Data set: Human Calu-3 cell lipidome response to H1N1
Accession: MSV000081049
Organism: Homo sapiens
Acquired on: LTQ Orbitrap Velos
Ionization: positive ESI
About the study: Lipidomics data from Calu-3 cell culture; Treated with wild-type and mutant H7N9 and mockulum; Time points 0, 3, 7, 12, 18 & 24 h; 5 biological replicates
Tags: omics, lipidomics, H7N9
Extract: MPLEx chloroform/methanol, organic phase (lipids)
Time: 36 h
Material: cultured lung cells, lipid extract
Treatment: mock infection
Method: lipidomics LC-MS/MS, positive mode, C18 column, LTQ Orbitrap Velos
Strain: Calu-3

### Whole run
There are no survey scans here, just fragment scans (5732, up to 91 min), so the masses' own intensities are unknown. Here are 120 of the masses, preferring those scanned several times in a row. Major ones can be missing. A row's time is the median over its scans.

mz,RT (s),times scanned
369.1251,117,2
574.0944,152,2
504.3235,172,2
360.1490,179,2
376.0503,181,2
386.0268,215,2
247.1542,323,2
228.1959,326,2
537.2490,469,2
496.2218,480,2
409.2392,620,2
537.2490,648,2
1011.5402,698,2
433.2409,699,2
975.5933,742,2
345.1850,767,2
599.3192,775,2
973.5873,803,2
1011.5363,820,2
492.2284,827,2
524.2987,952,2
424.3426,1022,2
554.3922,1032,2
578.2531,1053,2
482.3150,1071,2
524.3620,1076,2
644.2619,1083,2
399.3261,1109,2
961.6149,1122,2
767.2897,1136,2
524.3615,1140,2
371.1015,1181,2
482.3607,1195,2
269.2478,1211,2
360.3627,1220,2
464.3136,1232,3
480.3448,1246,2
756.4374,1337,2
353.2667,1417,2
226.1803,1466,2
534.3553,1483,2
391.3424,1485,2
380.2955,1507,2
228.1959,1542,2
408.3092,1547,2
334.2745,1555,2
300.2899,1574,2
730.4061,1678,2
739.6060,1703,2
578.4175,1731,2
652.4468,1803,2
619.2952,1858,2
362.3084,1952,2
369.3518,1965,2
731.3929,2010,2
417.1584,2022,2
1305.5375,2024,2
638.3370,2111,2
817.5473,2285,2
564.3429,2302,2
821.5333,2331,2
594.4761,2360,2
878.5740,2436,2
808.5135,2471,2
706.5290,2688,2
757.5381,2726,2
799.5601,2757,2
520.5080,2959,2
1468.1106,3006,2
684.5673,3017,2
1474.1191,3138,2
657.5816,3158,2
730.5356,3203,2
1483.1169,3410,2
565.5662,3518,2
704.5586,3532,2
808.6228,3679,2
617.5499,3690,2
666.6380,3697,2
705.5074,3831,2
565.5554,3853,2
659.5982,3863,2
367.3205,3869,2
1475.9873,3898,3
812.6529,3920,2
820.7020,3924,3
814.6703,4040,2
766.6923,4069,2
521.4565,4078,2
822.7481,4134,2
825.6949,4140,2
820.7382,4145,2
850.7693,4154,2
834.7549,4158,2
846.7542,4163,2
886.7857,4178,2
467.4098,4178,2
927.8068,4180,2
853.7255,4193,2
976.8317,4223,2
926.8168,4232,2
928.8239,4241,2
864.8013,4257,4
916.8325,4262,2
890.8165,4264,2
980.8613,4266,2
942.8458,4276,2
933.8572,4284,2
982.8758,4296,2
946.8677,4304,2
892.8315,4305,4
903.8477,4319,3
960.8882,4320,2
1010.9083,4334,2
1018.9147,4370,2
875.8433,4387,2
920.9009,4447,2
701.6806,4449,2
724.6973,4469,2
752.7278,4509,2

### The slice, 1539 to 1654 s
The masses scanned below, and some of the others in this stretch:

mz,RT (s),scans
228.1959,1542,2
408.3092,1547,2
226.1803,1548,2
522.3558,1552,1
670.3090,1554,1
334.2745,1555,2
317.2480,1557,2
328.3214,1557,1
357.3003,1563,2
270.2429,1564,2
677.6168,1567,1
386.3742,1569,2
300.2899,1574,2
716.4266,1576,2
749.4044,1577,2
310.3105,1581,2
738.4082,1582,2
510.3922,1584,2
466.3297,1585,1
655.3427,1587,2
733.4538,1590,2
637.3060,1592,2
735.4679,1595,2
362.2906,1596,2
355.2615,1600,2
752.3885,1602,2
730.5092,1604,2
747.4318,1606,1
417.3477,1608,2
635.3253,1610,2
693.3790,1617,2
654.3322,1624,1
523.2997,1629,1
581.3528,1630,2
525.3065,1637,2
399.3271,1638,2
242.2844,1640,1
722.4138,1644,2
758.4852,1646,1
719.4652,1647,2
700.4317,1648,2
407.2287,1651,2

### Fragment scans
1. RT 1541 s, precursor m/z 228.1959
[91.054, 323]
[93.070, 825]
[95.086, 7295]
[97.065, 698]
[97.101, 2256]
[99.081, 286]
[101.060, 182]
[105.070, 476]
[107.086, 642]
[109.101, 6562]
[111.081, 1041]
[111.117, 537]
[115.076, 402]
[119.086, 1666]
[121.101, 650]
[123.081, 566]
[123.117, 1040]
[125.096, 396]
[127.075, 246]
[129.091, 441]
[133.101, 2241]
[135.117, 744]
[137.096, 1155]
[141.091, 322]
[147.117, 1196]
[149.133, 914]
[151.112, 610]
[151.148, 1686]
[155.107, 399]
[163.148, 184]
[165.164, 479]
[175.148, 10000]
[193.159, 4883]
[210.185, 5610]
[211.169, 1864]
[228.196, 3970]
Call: Ion formula C13H26NO2+; adduct and structure open. Estimated probability 1.00. Likely class: Fatty Acyls.
Annotated peaks: m/z 93.070 C7H9+ | m/z 95.086 C7H11+ | m/z 97.065 C6H9O+ | m/z 97.101 C7H13+ | m/z 105.070 C8H9+ | m/z 107.086 C8H11+ | m/z 109.101 C8H13+ | m/z 111.081 C7H11O+ | m/z 111.117 C8H15+ | m/z 115.076 C6H11O2+ | m/z 119.086 C9H11+ | m/z 121.101 C9H13+ | m/z 123.081 C8H11O+ | m/z 123.117 C9H15+ | m/z 129.091 C7H13O2+ (C6H13N lost) | m/z 133.101 C10H13+ | m/z 135.117 C10H15+ | m/z 147.117 C11H15+ | m/z 149.133 C11H17+ | m/z 151.112 C10H15O+ | m/z 151.148 C11H19+ (C2H7NO2 lost) | m/z 165.164 C12H21+ (CH5NO2 lost) | m/z 175.148 C13H19+ (2 H2O + NH3 lost) | m/z 193.159 C13H21O+ (H2O + NH3 lost) | m/z 210.185 C13H24NO+ (H2O lost) | m/z 211.169 C13H23O2+ (NH3 lost) | m/z 228.196 C13H26NO2+ precursor

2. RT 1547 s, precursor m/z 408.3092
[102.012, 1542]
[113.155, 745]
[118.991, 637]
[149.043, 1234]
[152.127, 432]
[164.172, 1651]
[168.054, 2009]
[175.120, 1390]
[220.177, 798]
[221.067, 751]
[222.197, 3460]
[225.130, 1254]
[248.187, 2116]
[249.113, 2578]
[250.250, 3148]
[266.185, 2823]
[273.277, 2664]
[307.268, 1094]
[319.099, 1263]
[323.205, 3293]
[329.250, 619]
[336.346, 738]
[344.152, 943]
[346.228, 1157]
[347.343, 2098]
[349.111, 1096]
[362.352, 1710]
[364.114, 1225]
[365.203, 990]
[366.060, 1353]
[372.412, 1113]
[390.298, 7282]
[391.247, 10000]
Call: Best ion formula, uncertain: C24H42NO4+. This scan alone may not settle the call.

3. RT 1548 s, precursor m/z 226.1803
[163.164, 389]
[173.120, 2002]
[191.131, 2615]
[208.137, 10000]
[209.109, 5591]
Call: Ion formula C13H24NO2+; adduct and structure open. This scan alone may not settle the call. Much of the strong signal is not assigned to this ion.

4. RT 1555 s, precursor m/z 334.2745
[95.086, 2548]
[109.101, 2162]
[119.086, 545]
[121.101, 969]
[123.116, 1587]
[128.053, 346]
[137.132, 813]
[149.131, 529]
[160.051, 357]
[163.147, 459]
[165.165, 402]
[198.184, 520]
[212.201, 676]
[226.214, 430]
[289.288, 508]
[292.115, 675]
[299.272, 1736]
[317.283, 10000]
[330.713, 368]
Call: Best ion formula, uncertain: C21H36NO2+.

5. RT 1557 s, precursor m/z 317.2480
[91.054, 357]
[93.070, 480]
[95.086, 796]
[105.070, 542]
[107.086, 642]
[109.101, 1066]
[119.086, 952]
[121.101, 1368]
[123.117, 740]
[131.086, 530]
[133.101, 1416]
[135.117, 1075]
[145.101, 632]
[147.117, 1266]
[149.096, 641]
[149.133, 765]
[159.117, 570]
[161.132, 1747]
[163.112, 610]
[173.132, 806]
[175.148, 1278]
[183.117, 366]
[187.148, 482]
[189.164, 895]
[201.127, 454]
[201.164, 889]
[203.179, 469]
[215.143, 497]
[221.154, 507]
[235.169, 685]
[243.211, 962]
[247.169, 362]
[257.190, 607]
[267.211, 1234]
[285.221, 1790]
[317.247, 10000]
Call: Ion formula C21H33O2+; adduct and structure open. Estimated probability 1.00.
Annotated peaks: m/z 91.054 C7H7+ | m/z 93.070 C7H9+ | m/z 95.086 C7H11+ | m/z 105.070 C8H9+ | m/z 107.086 C8H11+ | m/z 109.101 C8H13+ | m/z 119.086 C9H11+ | m/z 121.101 C9H13+ | m/z 123.117 C9H15+ | m/z 131.086 C10H11+ | m/z 133.101 C10H13+ | m/z 135.117 C10H15+ | m/z 145.101 C11H13+ | m/z 147.117 C11H15+ | m/z 149.096 C10H13O+ | m/z 149.133 C11H17+ | m/z 159.117 C12H15+ | m/z 161.132 C12H17+ | m/z 163.112 C11H15O+ | m/z 173.132 C13H17+ | m/z 175.148 C13H19+ | m/z 187.148 C14H19+ | m/z 189.164 C14H21+ | m/z 201.127 C14H17O+ | m/z 201.164 C15H21+ | m/z 203.179 C15H23+ | m/z 215.143 C15H19O+ | m/z 221.154 C14H21O2+ (C7H12 lost) | m/z 235.169 C15H23O2+ (C6H10 lost) | m/z 243.211 C18H27+ (C3H6O2 lost) | m/z 247.169 C16H23O2+ (C5H10 lost) | m/z 257.190 C18H25O+ (C3H8O lost) | m/z 267.211 C20H27+ | m/z 285.221 C20H29O+ (CH4O lost) | m/z 317.247 C21H33O2+ precursor

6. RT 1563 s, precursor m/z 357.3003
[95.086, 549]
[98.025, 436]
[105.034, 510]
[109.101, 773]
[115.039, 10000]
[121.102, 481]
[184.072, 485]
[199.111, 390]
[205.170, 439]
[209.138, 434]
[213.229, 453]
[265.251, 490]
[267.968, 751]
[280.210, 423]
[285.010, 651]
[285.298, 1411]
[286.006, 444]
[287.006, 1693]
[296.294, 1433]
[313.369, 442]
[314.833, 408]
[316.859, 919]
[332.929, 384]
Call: Best ion formula, uncertain: C21H41O4+. Estimated probability 0.75.
Annotated peaks: m/z 95.086 C7H11+ | m/z 105.034 C7H5O+ | m/z 109.101 C8H13+ | m/z 115.039 C5H7O3+ | m/z 121.102 C9H13+

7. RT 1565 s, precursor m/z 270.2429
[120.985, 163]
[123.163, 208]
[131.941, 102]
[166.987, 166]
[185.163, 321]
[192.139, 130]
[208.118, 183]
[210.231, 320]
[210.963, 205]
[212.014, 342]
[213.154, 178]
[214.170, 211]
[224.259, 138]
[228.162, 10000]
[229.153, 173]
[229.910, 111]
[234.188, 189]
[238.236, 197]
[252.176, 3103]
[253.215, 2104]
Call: Best ion formula, uncertain: C16H32NO2+. Much of the strong signal is not assigned to this ion.

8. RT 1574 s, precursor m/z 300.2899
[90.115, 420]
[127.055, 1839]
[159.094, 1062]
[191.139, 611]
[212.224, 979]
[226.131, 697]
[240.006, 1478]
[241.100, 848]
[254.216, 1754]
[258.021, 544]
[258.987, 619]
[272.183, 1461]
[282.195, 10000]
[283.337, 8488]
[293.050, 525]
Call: Ion formula C18H38NO2+; adduct and structure open.

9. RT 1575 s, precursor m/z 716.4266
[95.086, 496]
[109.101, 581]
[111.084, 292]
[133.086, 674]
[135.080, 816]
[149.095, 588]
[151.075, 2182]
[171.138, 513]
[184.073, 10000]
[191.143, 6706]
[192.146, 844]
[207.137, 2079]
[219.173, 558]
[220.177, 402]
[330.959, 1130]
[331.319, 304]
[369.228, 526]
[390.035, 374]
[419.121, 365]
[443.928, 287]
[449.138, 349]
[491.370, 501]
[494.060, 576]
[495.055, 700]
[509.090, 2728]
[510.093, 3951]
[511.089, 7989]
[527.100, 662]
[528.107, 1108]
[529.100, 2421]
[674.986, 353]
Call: [M+H]+ of PC 32:9, C40H62NO8P (rule-based lipid annotation). Sum composition; the individual chains are not resolved.
Annotated peaks: m/z 95.086 C7H11+ | m/z 109.101 C8H13+ | m/z 135.080 C9H11O+ | m/z 149.095 C10H13O+ | m/z 151.075 C9H11O2+ | m/z 171.138 C10H19O2+ | m/z 184.073 C5H15NO4P+ | m/z 191.143 C13H19O+ | m/z 207.137 C13H19O2+

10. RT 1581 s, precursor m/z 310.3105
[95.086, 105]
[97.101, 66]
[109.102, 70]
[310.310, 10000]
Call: Ion formula C20H40NO+; adduct and structure open. Estimated probability 0.99.
Annotated peaks: m/z 95.086 C7H11+ | m/z 97.101 C7H13+ | m/z 109.102 C8H13+ | m/z 310.310 C20H40NO+ precursor

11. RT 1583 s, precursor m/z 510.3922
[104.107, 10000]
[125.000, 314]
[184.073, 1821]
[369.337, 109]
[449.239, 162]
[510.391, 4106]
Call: Likely the lipid LPC O-18:0 (C26H56NO6P, [M+H]+). Estimated probability 0.75.
Annotated peaks: m/z 104.107 C5H14NO+ | m/z 184.073 C5H15NO4P+ | m/z 510.391 C26H57NO6P+ precursor

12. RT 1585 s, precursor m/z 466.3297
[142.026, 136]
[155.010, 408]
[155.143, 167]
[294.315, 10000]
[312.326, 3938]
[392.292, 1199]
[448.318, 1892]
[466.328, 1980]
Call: Likely formula C23H48NO6P ([M+H]+, ion C23H49NO6P+). Estimated probability 0.98. Likely class: Glycerophospholipids.
Annotated peaks: m/z 155.010 C3H8O5P+ | m/z 294.315 C20H40N+ | m/z 312.326 C20H42NO+ | m/z 392.292 C20H43NO4P+ (C3H6O2 lost) | m/z 448.318 C23H47NO5P+ (H2O lost) | m/z 466.328 C23H49NO6P+ precursor

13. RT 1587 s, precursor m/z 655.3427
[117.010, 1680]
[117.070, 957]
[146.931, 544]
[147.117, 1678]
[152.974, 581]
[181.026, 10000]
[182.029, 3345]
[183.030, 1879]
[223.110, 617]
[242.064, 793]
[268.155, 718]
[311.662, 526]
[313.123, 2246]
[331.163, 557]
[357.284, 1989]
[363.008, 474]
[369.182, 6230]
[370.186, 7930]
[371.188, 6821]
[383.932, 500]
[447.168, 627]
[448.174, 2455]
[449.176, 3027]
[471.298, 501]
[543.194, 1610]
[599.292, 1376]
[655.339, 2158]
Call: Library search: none. No confident formula. Small ions: 147.117 C11H15+, 117.070 C9H9+.

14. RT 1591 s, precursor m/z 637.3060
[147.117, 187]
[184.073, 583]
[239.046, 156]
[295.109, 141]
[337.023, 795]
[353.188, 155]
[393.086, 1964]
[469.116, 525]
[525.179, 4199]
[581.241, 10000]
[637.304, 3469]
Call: Tentatively CC(C)(C)c1ccc(OP2(=O)OCC3(CO2)COP(=O)(Oc2ccc(C(C)(C)C)cc2C(C)(C)C)OC3)c(C(C)(C)C)c1 (C33H50O8P2, [M+H]+). This scan alone may not settle the call. Estimated probability 0.60.
Chance of each structure for C33H50O8P2 [M+H]+: CC(C)(C)c1ccc(OP2(=O)OCC3(CO2)COP(=O)(Oc2ccc(C(C)(C)C)cc2C(C)(C)C)OC3)c(C(C)(C)C)c1, p=60% | not listed, p=40%
Annotated peaks: m/z 337.023 C11H15O8P2+ | m/z 393.086 C15H23O8P2+ | m/z 469.116 C21H27O8P2+ | m/z 525.179 C25H35O8P2+ | m/z 581.241 C29H43O8P2+ (C4H8 lost) | m/z 637.304 C33H51O8P2+ precursor

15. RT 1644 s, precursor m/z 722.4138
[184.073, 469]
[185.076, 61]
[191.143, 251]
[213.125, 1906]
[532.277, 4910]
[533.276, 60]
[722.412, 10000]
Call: Tentatively Antioxidant TH-1790, Cc1cc(C(C)(C)C)c(O)c(C)c1Cn1c(=O)n(Cc2c(C)cc(C(C)(C)C)c(O)c2C)c(=O)n(Cc2c(C)cc(C(C)(C)C)c(O)c2C)c1=O (C42H57N3O6, [M+Na]+). Estimated probability 0.57. Likely class: Benzene and substituted derivatives.
Chance of each structure for C42H57N3O6 [M+Na]+: Antioxidant TH-1790, Cc1cc(C(C)(C)C)c(O)c(C)c1Cn1c(=O)n(Cc2c(C)cc(C(C)(C)C)c(O)c2C)c(=O)n(Cc2c(C)cc(C(C)(C)C)c(O)c2C)c1=O, p=57% | CCc1cc(Cn2c(=O)n(Cc3cc(CC)c(O)c(C(C)(C)C)c3)c(=O)n(Cc3cc(CC)c(O)c(C(C)(C)C)c3)c2=O)cc(C(C)(C)C)c1O, p=4% | CC(C)c1cc(Cn2c(=O)n(Cc3cc(C(C)C)c(O)c(C(C)C)c3)c(=O)n(Cc3cc(C(C)C)c(O)c(C(C)C)c3)c2=O)cc(C(C)C)c1O, p=4% | not listed, p=35%
Annotated peaks: m/z 191.143 C13H19O+ | m/z 213.125 C13H18NaO+ | m/z 532.277 C29H39N3NaO5+ | m/z 722.412 C42H57N3NaO6+ precursor

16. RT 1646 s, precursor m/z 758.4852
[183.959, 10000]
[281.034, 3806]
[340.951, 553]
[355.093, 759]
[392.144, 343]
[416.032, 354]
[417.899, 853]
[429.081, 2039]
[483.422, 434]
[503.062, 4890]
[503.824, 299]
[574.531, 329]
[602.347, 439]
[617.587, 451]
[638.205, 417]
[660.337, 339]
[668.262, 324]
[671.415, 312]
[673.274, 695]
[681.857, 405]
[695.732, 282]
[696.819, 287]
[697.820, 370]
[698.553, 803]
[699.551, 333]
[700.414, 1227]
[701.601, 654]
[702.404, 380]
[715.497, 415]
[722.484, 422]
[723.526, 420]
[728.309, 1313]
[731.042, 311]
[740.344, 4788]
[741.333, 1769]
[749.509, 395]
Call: Best ion formula, uncertain: C44H64N5O6+. This ion alone may not settle the call. Much of the strong signal is not assigned to this ion.

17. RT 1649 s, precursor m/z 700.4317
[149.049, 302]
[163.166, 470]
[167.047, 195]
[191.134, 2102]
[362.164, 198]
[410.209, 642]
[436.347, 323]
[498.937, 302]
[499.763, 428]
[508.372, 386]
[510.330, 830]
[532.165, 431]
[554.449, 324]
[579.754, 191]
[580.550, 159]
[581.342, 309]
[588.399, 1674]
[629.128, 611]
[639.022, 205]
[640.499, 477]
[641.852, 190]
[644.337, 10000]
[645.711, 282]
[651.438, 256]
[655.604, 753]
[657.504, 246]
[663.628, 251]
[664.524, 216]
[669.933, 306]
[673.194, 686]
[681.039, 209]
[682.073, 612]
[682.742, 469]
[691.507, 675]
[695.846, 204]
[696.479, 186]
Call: Appears at about the same time as scan 15, and the two masses fit one molecule, C42H57N3O6, as [M+Na]+ there and [M+H]+ here. So this ion is probably C42H58N3O6+.

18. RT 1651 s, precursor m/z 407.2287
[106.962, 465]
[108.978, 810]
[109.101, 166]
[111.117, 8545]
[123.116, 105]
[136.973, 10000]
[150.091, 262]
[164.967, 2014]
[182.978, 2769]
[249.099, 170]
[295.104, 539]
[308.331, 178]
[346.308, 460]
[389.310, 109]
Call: Likely formula C20H38O4S2 ([M+H]+, ion C20H39O4S2+). Estimated probability 0.97.
Chance of each structure for C20H38O4S2 [M+H]+: CCCCC(CC)COC(=O)CSSCC(=O)OCC(CC)CCCC, p=14% | CC(C)CCCCCOC(=O)CSSCC(=O)OCCCCCC(C)C, p=12% | octyl 2-[(2-octoxy-2-oxoethyl)disulfanyl]acetate, CCCCCCCCOC(=O)CSSCC(=O)OCCCCCCCC, p=6% | not listed, p=68%
Annotated peaks: m/z 106.962 C2H3OS2+ | m/z 108.978 C2H5OS2+ | m/z 111.117 C8H15+ | m/z 136.973 C3H5O2S2+ | m/z 164.967 C4H5O3S2+ | m/z 182.978 C4H7O4S2+ | m/z 295.104 C12H23O4S2+

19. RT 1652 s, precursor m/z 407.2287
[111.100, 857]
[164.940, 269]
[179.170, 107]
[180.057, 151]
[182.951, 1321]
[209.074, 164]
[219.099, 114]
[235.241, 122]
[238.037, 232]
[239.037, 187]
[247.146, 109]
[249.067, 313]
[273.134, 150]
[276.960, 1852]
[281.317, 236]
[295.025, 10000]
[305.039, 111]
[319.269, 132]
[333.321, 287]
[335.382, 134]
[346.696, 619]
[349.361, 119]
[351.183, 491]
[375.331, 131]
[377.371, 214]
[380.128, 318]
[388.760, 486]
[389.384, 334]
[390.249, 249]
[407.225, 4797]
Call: Ion formula C20H39O4S2+; adduct and structure open. This scan alone may not settle the call. Much of the strong signal is not assigned to this ion.

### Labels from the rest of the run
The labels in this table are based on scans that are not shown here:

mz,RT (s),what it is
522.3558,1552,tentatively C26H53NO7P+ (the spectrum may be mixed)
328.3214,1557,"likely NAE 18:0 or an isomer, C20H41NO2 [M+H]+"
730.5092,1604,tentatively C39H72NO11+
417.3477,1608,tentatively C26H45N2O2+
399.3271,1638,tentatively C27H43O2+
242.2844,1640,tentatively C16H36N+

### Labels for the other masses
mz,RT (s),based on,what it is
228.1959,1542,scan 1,C13H26NO2+
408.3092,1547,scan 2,tentatively C24H42NO4+
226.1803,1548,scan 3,probably C13H24NO2+ (the spectrum may be mixed)
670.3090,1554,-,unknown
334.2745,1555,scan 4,tentatively C21H36NO2+
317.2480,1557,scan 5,C21H33O2+
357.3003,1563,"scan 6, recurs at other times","tentatively C21H41O4+ (perhaps background, or a peak's tail)"
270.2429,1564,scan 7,tentatively C16H32NO2+ (the spectrum may be mixed)
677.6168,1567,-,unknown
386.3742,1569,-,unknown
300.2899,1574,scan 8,probably C18H38NO2+
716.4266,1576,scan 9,"PC 32:9, C40H62NO8P [M+H]+"
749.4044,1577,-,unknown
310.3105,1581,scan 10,C20H40NO+
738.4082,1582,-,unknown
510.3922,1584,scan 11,"likely LPC O-18:0, C26H56NO6P [M+H]+"
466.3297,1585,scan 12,probably C23H48NO6P [M+H]+
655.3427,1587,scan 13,unknown
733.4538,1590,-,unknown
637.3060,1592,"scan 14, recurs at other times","tentatively CC(C)(C)c1ccc(OP2(=O)OCC3(CO2)COP(=O)(Oc2ccc(C(C)(C)C)cc2C(C)(C)C)OC3)c(C(C)(C)C)c1, C33H50O8P2 [M+H]+, usually a lab contaminant (perhaps background, or a peak's tail)"
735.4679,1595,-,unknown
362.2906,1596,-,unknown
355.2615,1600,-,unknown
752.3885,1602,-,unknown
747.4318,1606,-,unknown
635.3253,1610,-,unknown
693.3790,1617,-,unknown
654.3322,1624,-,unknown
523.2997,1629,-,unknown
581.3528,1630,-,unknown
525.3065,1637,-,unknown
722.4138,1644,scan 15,"tentatively Antioxidant TH-1790, C42H57N3O6 [M+Na]+, usually a lab contaminant"
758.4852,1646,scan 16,tentatively C44H64N5O6+ (the spectrum may be mixed)
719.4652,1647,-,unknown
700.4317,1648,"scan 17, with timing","probably [M+H]+ of the molecule that gives 722.4138 (tentatively Antioxidant TH-1790), usually a lab contaminant"
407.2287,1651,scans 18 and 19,probably C20H38O4S2 [M+H]+

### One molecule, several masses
- At 1644 s, 2 masses probably come from one molecule, tentatively Antioxidant TH-1790 (C42H57N3O6), usually a lab contaminant: 722.4138 [M+Na]+ and 700.4317 [M+H]+.